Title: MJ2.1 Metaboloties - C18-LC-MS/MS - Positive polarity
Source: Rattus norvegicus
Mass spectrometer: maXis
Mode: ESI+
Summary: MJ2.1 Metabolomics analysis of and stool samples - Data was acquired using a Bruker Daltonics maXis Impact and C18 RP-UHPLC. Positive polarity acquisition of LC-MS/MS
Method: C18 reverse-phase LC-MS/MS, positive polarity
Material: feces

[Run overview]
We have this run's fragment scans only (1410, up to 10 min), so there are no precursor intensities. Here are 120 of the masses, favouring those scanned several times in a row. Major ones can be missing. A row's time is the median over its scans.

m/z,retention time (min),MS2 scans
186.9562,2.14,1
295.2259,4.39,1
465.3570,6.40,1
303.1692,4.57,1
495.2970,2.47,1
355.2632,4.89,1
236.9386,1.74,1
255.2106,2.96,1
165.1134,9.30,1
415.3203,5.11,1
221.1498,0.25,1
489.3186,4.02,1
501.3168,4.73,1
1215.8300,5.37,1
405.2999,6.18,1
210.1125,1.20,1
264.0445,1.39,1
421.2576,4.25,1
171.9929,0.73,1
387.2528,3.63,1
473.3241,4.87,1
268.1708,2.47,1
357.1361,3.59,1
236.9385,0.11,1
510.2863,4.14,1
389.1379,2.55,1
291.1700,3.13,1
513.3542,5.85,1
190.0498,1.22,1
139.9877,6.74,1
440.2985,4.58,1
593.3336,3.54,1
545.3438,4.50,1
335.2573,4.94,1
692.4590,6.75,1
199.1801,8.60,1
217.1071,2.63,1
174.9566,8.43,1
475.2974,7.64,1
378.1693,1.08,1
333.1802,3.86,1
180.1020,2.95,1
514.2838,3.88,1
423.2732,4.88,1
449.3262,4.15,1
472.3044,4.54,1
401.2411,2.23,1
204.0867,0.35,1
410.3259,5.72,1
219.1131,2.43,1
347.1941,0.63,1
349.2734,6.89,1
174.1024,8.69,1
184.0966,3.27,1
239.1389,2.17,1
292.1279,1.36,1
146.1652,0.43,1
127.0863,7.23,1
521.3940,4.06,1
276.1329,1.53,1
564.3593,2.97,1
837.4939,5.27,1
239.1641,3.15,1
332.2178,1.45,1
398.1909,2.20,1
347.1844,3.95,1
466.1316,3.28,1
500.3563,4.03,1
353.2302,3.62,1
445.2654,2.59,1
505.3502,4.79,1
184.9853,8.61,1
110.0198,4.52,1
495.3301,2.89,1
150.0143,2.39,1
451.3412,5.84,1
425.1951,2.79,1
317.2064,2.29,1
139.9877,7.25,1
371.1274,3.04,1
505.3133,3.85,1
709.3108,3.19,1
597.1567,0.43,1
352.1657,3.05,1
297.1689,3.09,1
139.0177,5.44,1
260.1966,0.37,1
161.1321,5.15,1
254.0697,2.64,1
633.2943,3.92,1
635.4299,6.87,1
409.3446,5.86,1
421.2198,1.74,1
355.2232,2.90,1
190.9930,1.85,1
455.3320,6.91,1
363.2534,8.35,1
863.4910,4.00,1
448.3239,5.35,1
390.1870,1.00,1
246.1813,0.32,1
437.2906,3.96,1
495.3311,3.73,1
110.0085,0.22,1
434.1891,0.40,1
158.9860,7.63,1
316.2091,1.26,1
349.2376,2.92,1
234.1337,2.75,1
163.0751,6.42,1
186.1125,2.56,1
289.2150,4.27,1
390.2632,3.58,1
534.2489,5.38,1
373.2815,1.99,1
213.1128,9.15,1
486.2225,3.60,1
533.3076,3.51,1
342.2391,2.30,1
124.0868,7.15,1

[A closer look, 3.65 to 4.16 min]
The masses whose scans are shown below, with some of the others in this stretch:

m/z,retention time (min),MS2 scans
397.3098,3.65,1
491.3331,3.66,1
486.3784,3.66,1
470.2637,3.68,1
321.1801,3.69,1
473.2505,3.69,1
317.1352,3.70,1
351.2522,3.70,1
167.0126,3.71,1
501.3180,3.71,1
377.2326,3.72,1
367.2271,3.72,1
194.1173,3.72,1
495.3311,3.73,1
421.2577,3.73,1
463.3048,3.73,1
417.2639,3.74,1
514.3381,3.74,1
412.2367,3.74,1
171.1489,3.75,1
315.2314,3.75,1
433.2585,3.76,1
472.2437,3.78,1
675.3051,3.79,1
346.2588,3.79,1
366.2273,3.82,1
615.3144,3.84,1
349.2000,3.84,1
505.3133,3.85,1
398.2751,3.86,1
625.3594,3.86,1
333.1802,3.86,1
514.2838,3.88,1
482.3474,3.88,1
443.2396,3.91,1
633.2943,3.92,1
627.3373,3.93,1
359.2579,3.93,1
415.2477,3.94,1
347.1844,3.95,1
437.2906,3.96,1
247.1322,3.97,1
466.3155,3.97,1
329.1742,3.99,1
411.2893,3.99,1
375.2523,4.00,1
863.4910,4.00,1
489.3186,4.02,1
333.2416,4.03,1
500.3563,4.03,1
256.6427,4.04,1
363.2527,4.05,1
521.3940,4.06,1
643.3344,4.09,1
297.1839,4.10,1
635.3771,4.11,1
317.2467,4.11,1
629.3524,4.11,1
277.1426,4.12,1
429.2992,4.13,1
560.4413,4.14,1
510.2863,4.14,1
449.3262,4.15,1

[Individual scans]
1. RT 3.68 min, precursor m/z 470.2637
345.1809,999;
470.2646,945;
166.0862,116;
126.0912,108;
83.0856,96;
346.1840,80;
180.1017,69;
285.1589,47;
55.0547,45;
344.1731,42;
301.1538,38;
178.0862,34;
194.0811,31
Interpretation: Best ion formula, uncertain: C26H36N3O5+. May be an in-source fragment.
Assigned peaks: 55.0547 C4H7+; 83.0856 C6H11+; 126.0912 C7H12NO+; 166.0862 C9H12NO2+; 180.1017 C10H14NO2+; 285.1589 C17H21N2O2+ loss of C9H15NO3; 345.1809 C19H25N2O4+ loss of C7H11NO; 470.2646 precursor

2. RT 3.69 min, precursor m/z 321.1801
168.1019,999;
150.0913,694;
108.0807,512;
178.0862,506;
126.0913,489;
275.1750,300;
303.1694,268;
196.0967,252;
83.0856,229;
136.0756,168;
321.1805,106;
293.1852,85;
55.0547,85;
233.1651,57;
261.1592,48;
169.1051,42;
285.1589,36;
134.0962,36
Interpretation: C17H25N2O4+; most likely C17H24N2O4 as [M+H]+. No structure assigned.
Assigned peaks: 55.0547 C4H7+; 83.0856 C6H11+; 108.0807 C7H10N+; 126.0913 C7H12NO+ loss of C10H13NO3; 136.0756 C8H10NO+ loss of C9H15NO3; 150.0913 C9H12NO+ loss of C8H13NO3; 168.1019 C9H14NO2+ loss of C8H11NO2; 178.0862 C10H12NO2+ loss of C7H13NO2; 196.0967 C10H14NO3+ loss of C7H11NO; 233.1651 C14H21N2O+ loss of C3H4O3; 261.1592 C15H21N2O2+ loss of C2H4O2; 275.1750 C16H23N2O2+ loss of CH2O2; 293.1852 C16H25N2O3+ loss of CO; 303.1694 C17H23N2O3+ loss of H2O; 321.1805 precursor

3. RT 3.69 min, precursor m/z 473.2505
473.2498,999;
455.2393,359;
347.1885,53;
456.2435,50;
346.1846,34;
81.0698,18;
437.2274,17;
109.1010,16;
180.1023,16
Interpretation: C25H38NaO7+; most likely C25H38O7 as [M+Na]+. No structure assigned.
Assigned peaks: 81.0698 C6H9+; 109.1010 C8H13+; 455.2393 C25H36NaO6+ loss of H2O; 473.2498 precursor

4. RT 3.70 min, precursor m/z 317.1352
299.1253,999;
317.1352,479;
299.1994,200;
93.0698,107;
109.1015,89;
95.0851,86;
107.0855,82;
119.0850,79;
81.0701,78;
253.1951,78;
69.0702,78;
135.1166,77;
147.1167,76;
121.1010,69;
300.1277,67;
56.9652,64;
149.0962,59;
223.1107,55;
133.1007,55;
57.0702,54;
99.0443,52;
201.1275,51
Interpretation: C16H22NaO5+; most likely C16H22O5 as [M+Na]+. No structure assigned.
Assigned peaks: 57.0702 C4H9+; 69.0702 C5H9+; 81.0701 C6H9+; 93.0698 C7H9+; 95.0851 C7H11+; 99.0443 C5H7O2+; 107.0855 C8H11+; 109.1015 C8H13+; 119.0850 C9H11+ loss of C7H11NaO5; 121.1010 C9H13+ loss of C7H9NaO5; 133.1007 C10H13+ loss of C6H9NaO5; 135.1166 C10H15+ loss of C6H7NaO5; 147.1167 C11H15+ loss of C5H7NaO5; 149.0962 C10H13O+ loss of C6H9NaO4; 201.1275 C14H17O+ loss of C2H5NaO4; 223.1107 C16H15O+; 299.1253 C16H20NaO4+ loss of H2O; 317.1352 precursor

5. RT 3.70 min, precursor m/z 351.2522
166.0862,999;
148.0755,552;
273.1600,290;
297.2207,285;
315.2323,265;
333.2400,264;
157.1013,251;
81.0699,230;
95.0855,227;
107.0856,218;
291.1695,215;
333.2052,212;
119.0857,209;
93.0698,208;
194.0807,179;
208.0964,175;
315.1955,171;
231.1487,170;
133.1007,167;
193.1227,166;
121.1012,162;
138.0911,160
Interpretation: Best ion formula, uncertain: C21H35O4+. Another ion of the same compound would help confirm this.

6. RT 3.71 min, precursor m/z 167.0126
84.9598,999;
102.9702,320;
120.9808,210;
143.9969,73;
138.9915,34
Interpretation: Reads as inorganic or metal-containing ion.

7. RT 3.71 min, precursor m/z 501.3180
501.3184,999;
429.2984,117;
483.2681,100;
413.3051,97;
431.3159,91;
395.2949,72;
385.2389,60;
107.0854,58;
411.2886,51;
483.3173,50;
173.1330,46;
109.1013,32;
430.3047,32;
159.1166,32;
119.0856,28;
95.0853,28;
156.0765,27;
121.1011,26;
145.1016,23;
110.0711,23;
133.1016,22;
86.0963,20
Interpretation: Low-mass fragments fit 173.1330 C13H17+, 159.1166 C12H15+, 156.0765 C6H10N3O2+, 145.1016 C11H13+, 133.1016 C10H13+, 121.1011 C9H13+, 119.0856 C9H11+, 110.0711 C5H8N3+, 109.1013 C8H13+, 107.0854 C8H11+, 95.0853 C7H11+, 86.0963 C5H12N+. Possible markers: 110.0711 (histidine immonium), 86.0963 (leucine or isoleucine immonium).

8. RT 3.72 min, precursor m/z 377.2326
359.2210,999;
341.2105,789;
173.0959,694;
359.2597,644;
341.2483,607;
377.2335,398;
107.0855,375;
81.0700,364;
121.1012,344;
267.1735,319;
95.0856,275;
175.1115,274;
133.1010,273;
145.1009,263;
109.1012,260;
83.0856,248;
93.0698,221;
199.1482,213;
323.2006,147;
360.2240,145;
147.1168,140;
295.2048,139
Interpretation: C22H33O5+; most likely C22H32O5 as [M+H]+. No structure assigned.
Assigned peaks: 81.0700 C6H9+; 83.0856 C6H11+; 93.0698 C7H9+; 95.0856 C7H11+; 107.0855 C8H11+; 109.1012 C8H13+; 121.1012 C9H13+; 133.1010 C10H13+; 145.1009 C11H13+; 147.1168 C11H15+; 173.0959 C12H13O+; 175.1115 C12H15O+; 199.1482 C15H19+ loss of C7H14O5; 267.1735 C19H23O+; 295.2048 C21H27O+; 323.2006 C22H27O2+ loss of 3 H2O; 341.2105 C22H29O3+ loss of 2 H2O; 359.2210 C22H31O4+ loss of H2O; 377.2335 precursor

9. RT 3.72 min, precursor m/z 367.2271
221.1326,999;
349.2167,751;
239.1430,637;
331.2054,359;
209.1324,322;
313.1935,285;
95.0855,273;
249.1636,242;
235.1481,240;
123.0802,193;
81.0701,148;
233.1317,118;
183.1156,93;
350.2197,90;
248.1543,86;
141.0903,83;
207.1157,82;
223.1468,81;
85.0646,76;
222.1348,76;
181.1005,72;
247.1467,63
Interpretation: Best ion formula, uncertain: C24H31O3+.
Assigned peaks: 81.0701 C6H9+; 85.0646 C5H9O+; 95.0855 C7H11+; 123.0802 C8H11O+; 141.0903 C8H13O2+; 181.1005 C14H13+ loss of C10H18O3; 207.1157 C16H15+ loss of C8H16O3; 209.1324 C16H17+ loss of C8H14O3; 221.1326 C17H17+ loss of C7H14O3; 233.1317 C18H17+ loss of C6H14O3; 235.1481 C18H19+ loss of C6H12O3; 239.1430 C17H19O+ loss of C7H12O2; 249.1636 C19H21+ loss of C5H10O3; 313.1935 C24H25+ loss of 3 H2O; 331.2054 C24H27O+ loss of 2 H2O; 349.2167 C24H29O2+ loss of H2O

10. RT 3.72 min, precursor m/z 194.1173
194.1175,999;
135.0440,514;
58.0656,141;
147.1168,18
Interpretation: Tentatively (4-carboxyphenyl)methyl-trimethylazanium, C[N+](C)(C)Cc1ccc(C(=O)O)cc1 (C11H16NO2, [M]+).
Assigned peaks: 58.0656 C3H8N+ loss of C8H8O2; 135.0440 C8H7O2+ loss of C3H9N; 194.1175 precursor
Possible structures for C11H16NO2 [M]+ (probability): 58% (4-carboxyphenyl)methyl-trimethylazanium, C[N+](C)(C)Cc1ccc(C(=O)O)cc1; 6% (3-carboxyphenyl)methyl-trimethylazanium, C[N+](C)(C)Cc1cccc(C(=O)O)c1; 36% none of these

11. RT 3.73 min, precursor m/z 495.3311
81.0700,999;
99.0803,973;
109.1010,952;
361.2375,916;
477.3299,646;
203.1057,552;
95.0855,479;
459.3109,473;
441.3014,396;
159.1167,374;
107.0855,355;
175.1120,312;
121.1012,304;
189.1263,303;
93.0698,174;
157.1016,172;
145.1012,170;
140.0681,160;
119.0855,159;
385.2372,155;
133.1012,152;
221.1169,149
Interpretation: Mass differences fit 2 H2O to 459.3109, 3 H2O to 441.3014. Low-mass fragments fit 159.1167 C12H15+, 157.1016 C12H13+, 145.1012 C11H13+, 133.1012 C10H13+, 121.1012 C9H13+, 119.0855 C9H11+, 109.1010 C8H13+, 107.0855 C8H11+, 95.0855 C7H11+, 93.0698 C7H9+, 81.0700 C6H9+.

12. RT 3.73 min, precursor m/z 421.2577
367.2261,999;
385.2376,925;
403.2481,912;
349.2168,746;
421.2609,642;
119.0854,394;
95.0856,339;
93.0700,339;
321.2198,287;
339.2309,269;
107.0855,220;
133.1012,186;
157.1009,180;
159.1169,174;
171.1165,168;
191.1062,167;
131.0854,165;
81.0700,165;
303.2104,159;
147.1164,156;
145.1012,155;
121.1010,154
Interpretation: The ion is C24H37O6+. Class: Steroids and steroid derivatives.
Assigned peaks: 81.0700 C6H9+; 93.0700 C7H9+; 95.0856 C7H11+; 107.0855 C8H11+; 119.0854 C9H11+; 121.1010 C9H13+; 131.0854 C10H11+; 133.1012 C10H13+; 145.1012 C11H13+; 147.1164 C11H15+; 157.1009 C12H13+; 159.1169 C12H15+; 171.1165 C13H15+; 191.1062 C12H15O2+; 303.2104 C23H27+; 321.2198 C23H29O+; 339.2309 C23H31O2+; 349.2168 C24H29O2+; 367.2261 C24H31O3+ loss of 3 H2O; 385.2376 C24H33O4+ loss of 2 H2O; 403.2481 C24H35O5+ loss of H2O; 421.2609 precursor

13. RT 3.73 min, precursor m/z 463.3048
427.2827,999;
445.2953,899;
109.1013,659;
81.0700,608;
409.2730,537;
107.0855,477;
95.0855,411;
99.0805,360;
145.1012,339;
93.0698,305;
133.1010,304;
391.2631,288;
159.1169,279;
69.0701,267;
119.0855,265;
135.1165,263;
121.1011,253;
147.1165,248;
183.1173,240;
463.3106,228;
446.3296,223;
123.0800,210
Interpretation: The ion is C27H43O6+.
Assigned peaks: 69.0701 C5H9+; 81.0700 C6H9+; 93.0698 C7H9+; 95.0855 C7H11+; 99.0805 C6H11O+; 107.0855 C8H11+; 109.1013 C8H13+; 119.0855 C9H11+; 121.1011 C9H13+; 123.0800 C8H11O+; 133.1010 C10H13+; 135.1165 C10H15+; 145.1012 C11H13+; 147.1165 C11H15+; 159.1169 C12H15+; 183.1173 C14H15+; 391.2631 C27H35O2+; 409.2730 C27H37O3+ loss of 3 H2O; 427.2827 C27H39O4+ loss of 2 H2O; 445.2953 C27H41O5+ loss of H2O; 463.3106 precursor

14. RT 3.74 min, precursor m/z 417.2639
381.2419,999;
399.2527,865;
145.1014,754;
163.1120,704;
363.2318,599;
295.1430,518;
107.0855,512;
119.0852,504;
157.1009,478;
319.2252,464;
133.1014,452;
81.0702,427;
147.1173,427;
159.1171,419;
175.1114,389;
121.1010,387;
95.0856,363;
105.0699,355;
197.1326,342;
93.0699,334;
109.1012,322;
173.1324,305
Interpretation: The ion is C25H37O5+.
Assigned peaks: 81.0702 C6H9+; 93.0699 C7H9+; 95.0856 C7H11+; 105.0699 C8H9+; 107.0855 C8H11+; 109.1012 C8H13+; 119.0852 C9H11+; 121.1010 C9H13+; 133.1014 C10H13+; 145.1014 C11H13+; 147.1173 C11H15+; 157.1009 C12H13+; 159.1171 C12H15+; 163.1120 C11H15O+; 173.1324 C13H17+; 175.1114 C12H15O+; 197.1326 C15H17+; 319.2252 C20H31O3+ loss of C5H6O2; 363.2318 C25H31O2+ loss of 3 H2O; 381.2419 C25H33O3+ loss of 2 H2O; 399.2527 C25H35O4+ loss of H2O
Possible structures for C25H36O5 [M+H]+ (probability): 9% CC(CCC(=O)O)C1CCC2C3C(=O)CC4(C)CC(=O)CCC4(C)C3CC(=O)C12C; 4% CC(CCC(=O)O)C1CCC2C3C(=C=O)CC4CC(O)CCC4(C)C3CC(=O)C12C; 3% CC(CCC(=O)O)C1CCC2(C)C3C(=O)CC4CC(=O)CCC4(C)C3CC(=O)C12C; 84% none of these

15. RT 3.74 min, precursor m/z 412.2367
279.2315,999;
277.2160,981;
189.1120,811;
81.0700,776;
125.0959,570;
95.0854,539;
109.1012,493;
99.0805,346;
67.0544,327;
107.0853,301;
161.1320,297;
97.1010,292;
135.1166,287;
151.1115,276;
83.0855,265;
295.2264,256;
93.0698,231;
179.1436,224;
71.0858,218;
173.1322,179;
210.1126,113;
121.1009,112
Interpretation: C18H38NO7S+; most likely C18H34O7S as [M+NH4]+. No structure assigned.
Assigned peaks: 67.0544 C5H7+; 71.0858 C5H11+; 81.0700 C6H9+; 83.0855 C6H11+; 93.0698 C7H9+; 95.0854 C7H11+; 97.1010 C7H13+; 99.0805 C6H11O+; 107.0853 C8H11+; 109.1012 C8H13+; 121.1009 C9H13+; 125.0959 C8H13O+; 135.1166 C10H15+; 151.1115 C10H15O+; 161.1320 C12H17+; 173.1322 C13H17+; 179.1436 C12H19O+; 189.1120 C9H17O4+; 210.1126 C11H16NO3+

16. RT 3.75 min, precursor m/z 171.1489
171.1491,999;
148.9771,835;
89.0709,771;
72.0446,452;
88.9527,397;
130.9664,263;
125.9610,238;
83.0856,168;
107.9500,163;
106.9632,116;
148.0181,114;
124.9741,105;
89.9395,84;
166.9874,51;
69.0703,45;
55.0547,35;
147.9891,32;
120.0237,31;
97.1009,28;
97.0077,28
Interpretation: The ion is C9H19N2O+.

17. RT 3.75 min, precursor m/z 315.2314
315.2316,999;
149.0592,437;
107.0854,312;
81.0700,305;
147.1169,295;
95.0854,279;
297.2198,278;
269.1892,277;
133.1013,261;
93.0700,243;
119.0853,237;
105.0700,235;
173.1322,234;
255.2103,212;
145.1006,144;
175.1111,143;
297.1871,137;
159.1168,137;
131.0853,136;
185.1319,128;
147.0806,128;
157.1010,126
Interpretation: The ion is C21H31O2+.
Assigned peaks: 81.0700 C6H9+; 93.0700 C7H9+; 95.0854 C7H11+; 105.0700 C8H9+; 107.0854 C8H11+; 119.0853 C9H11+ loss of C12H20O2; 131.0853 C10H11+ loss of C11H20O2; 133.1013 C10H13+ loss of C11H18O2; 145.1006 C11H13+ loss of C10H18O2; 147.0806 C10H11O+ loss of C11H20O; 147.1169 C11H15+ loss of C10H16O2; 149.0592 C9H9O2+ loss of C12H22; 157.1010 C12H13+ loss of C9H18O2; 159.1168 C12H15+ loss of C9H16O2; 173.1322 C13H17+ loss of C8H14O2; 175.1111 C12H15O+ loss of C9H16O; 185.1319 C14H17+ loss of C7H14O2; 255.2103 C19H27+ loss of C2H4O2; 269.1892 C19H25O+ loss of C2H6O; 297.2198 C21H29O+ loss of H2O; 315.2316 precursor

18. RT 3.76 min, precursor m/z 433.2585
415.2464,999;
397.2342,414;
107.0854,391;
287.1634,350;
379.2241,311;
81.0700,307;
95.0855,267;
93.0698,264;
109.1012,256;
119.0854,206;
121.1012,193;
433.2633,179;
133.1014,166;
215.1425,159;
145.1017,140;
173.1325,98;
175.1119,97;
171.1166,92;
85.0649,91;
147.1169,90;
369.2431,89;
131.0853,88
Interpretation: The ion is C25H37O6+. A better scan would help confirm this.
Assigned peaks: 81.0700 C6H9+; 85.0649 C5H9O+; 93.0698 C7H9+; 95.0855 C7H11+; 107.0854 C8H11+; 109.1012 C8H13+; 119.0854 C9H11+; 121.1012 C9H13+; 131.0853 C10H11+; 133.1014 C10H13+; 145.1017 C11H13+; 147.1169 C11H15+; 171.1166 C13H15+; 173.1325 C13H17+; 175.1119 C12H15O+; 215.1425 C15H19O+; 287.1634 C18H23O3+ loss of C7H14O3; 369.2431 C24H33O3+ loss of CH2O2 + H2O; 415.2464 C25H35O5+ loss of H2O; 433.2633 precursor

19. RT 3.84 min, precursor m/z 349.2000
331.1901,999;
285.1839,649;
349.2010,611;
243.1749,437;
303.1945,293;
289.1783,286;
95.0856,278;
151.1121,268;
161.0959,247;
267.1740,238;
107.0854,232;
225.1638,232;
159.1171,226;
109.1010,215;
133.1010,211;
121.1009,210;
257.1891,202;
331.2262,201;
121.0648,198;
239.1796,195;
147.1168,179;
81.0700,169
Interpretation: The ion is C20H29O5+.
Assigned peaks: 81.0700 C6H9+; 95.0856 C7H11+; 107.0854 C8H11+; 109.1010 C8H13+; 121.0648 C8H9O+; 121.1009 C9H13+; 133.1010 C10H13+; 147.1168 C11H15+; 151.1121 C10H15O+ loss of C10H14O4; 159.1171 C12H15+ loss of C8H14O5; 161.0959 C11H13O+ loss of C9H16O4; 225.1638 C17H21+ loss of C3H8O5; 239.1796 C18H23+ loss of C2H6O5; 243.1749 C17H23O+ loss of C3H6O4; 257.1891 C18H25O+ loss of C2H4O4; 267.1740 C19H23O+; 285.1839 C19H25O2+ loss of CH2O2 + H2O; 289.1783 C18H25O3+ loss of C2H4O2; 303.1945 C19H27O3+ loss of CH2O2; 331.1901 C20H27O4+ loss of H2O; 349.2010 precursor

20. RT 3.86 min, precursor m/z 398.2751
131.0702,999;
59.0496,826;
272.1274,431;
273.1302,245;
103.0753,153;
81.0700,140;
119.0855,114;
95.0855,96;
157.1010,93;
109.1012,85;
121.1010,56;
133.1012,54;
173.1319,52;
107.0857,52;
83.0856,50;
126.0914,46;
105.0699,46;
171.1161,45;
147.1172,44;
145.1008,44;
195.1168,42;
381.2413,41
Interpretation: Low-mass fragments fit 173.1319 C13H17+, 157.1010 C12H13+, 133.1012 C10H13+, 121.1010 C9H13+, 119.0855 C9H11+, 109.1012 C8H13+, 107.0857 C8H11+, 95.0855 C7H11+, 81.0700 C6H9+, 59.0496 C3H7O+.

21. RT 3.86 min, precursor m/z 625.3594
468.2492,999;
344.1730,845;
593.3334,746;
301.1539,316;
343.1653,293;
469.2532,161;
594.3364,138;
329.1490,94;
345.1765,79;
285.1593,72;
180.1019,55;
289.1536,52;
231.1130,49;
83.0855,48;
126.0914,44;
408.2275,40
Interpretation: C34H49N4O7+; most likely C34H48N4O7 as [M+H]+. No structure assigned. Class: Tetrapyrroles and derivatives.
Assigned peaks: 83.0855 C6H11+; 126.0914 C7H12NO+; 180.1019 C10H14NO2+; 231.1130 C13H15N2O2+; 285.1593 C17H21N2O2+; 289.1536 C16H21N2O3+; 301.1539 C17H21N2O3+; 329.1490 C18H21N2O4+; 343.1653 C19H23N2O4+; 344.1730 C19H24N2O4+•; 408.2275 C24H30N3O3+; 468.2492 C26H34N3O5+ loss of C8H15NO2; 593.3334 C33H45N4O6+ loss of CH4O

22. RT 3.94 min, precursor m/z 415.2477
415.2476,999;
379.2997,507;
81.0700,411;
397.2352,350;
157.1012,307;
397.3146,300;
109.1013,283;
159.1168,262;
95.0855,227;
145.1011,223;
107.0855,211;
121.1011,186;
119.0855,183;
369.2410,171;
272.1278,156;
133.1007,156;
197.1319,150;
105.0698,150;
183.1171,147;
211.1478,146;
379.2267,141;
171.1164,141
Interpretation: The ion is C25H35O5+.
Assigned peaks: 81.0700 C6H9+; 95.0855 C7H11+; 105.0698 C8H9+; 107.0855 C8H11+; 109.1013 C8H13+; 119.0855 C9H11+; 121.1011 C9H13+; 133.1007 C10H13+; 145.1011 C11H13+; 157.1012 C12H13+; 159.1168 C12H15+; 171.1164 C13H15+; 183.1171 C14H15+; 197.1319 C15H17+; 211.1478 C16H19+; 369.2410 C24H33O3+ loss of CH2O2; 379.2267 C25H31O3+ loss of 2 H2O; 397.2352 C25H33O4+ loss of H2O; 415.2476 precursor

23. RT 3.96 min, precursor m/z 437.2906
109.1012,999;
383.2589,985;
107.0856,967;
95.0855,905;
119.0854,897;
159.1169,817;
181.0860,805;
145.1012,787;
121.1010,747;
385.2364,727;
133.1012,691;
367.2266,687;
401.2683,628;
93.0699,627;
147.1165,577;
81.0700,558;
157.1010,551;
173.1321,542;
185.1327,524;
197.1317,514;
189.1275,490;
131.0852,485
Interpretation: Best ion formula, uncertain: C25H41O6+.
Assigned peaks: 81.0700 C6H9+; 93.0699 C7H9+; 95.0855 C7H11+; 107.0856 C8H11+; 109.1012 C8H13+; 119.0854 C9H11+; 121.1010 C9H13+; 131.0852 C10H11+; 133.1012 C10H13+; 145.1012 C11H13+; 147.1165 C11H15+; 157.1010 C12H13+; 159.1169 C12H15+; 173.1321 C13H17+; 181.0860 C10H13O3+; 185.1327 C14H17+; 189.1275 C13H17O+; 197.1317 C15H17+; 367.2266 C24H31O3+; 383.2589 C25H35O3+ loss of 3 H2O; 385.2364 C24H33O4+; 401.2683 C25H37O4+ loss of 2 H2O

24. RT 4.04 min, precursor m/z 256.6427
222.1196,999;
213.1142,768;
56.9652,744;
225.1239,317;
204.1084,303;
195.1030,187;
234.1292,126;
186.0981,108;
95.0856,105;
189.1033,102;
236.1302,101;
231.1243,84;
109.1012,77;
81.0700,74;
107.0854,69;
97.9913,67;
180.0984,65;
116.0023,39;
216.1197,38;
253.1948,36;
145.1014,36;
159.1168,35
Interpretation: Unknown.

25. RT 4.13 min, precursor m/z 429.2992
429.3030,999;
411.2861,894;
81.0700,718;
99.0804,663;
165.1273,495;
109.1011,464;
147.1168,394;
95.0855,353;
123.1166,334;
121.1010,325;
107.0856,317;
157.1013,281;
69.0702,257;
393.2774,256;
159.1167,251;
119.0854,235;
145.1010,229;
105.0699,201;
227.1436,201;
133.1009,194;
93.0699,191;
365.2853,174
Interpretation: Mass differences fit 2 H2O to 393.2774. Low-mass fragments fit 159.1167 C12H15+, 157.1013 C12H13+, 147.1168 C11H15+, 145.1010 C11H13+, 133.1009 C10H13+, 123.1166 C9H15+, 121.1010 C9H13+, 119.0854 C9H11+, 109.1011 C8H13+, 107.0856 C8H11+, 105.0699 C8H9+, 95.0855 C7H11+, 93.0699 C7H9+, 81.0700 C6H9+, 69.0702 C5H9+.

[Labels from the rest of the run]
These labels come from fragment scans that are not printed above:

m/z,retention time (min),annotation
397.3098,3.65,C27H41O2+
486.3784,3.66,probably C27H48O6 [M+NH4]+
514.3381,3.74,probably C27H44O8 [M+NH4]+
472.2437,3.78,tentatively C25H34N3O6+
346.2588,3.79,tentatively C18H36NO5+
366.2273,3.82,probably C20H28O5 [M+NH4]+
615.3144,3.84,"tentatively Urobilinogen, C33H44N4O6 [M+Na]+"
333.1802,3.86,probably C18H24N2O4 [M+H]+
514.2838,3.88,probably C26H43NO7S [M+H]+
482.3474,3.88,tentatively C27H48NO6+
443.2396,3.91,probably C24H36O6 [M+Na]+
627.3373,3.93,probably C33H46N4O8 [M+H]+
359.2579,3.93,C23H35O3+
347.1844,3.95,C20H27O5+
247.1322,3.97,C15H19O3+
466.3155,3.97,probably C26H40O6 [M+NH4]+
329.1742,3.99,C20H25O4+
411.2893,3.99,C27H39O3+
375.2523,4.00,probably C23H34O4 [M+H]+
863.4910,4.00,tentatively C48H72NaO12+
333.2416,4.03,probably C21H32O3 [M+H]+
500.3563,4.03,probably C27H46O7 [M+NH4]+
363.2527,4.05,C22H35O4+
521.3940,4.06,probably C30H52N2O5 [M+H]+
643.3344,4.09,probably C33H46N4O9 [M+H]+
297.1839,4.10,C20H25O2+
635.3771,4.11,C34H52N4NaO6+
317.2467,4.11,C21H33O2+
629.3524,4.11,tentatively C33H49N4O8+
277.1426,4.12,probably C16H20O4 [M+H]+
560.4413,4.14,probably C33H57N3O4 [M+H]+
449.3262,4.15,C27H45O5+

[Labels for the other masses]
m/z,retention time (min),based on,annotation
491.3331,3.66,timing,probably [M+Na]+ of the molecule that gives 486.3784 (C27H48O6)
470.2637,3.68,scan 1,tentatively C26H36N3O5+
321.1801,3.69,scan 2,probably C17H24N2O4 [M+H]+
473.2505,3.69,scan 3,probably C25H38O7 [M+Na]+
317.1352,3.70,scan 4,probably C16H22O5 [M+Na]+
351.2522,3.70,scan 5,tentatively C21H35O4+
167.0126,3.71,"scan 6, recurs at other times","probably an inorganic or metal-containing ion (perhaps background, or a peak's tail)"
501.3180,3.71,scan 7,unassigned
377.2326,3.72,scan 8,probably C22H32O5 [M+H]+
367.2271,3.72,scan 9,tentatively C24H31O3+
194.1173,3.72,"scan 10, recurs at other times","tentatively (4-carboxyphenyl)methyl-trimethylazanium, C11H16NO2 [M]+, usually a lab contaminant (perhaps background, or a peak's tail)"
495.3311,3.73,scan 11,unassigned
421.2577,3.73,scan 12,C24H37O6+
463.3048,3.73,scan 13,C27H43O6+
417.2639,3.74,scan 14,C25H37O5+
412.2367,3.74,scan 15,probably C18H34O7S [M+NH4]+
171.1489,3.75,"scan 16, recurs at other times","probably C9H19N2O+ (perhaps background, or a peak's tail)"
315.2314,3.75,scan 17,C21H31O2+
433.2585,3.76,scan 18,probably C25H37O6+
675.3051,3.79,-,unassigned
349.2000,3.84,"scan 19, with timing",probably [M+H]+ of the molecule that gives 366.2273 (C20H28O5)
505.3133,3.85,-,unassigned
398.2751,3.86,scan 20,unassigned
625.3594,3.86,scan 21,probably C34H48N4O7 [M+H]+
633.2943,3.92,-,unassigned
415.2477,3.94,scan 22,C25H35O5+
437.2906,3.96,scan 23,tentatively C25H41O6+
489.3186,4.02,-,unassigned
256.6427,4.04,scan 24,unassigned
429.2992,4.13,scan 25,unassigned
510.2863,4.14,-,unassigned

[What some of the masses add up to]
- At 3.66 min, 2 masses probably come from one molecule, C27H48O6: 486.3784 [M+NH4]+ and 491.3331 [M+Na]+.
- At 3.82 min, 2 masses probably come from one molecule, C20H28O5: 366.2273 [M+NH4]+ and 349.2000 [M+H]+.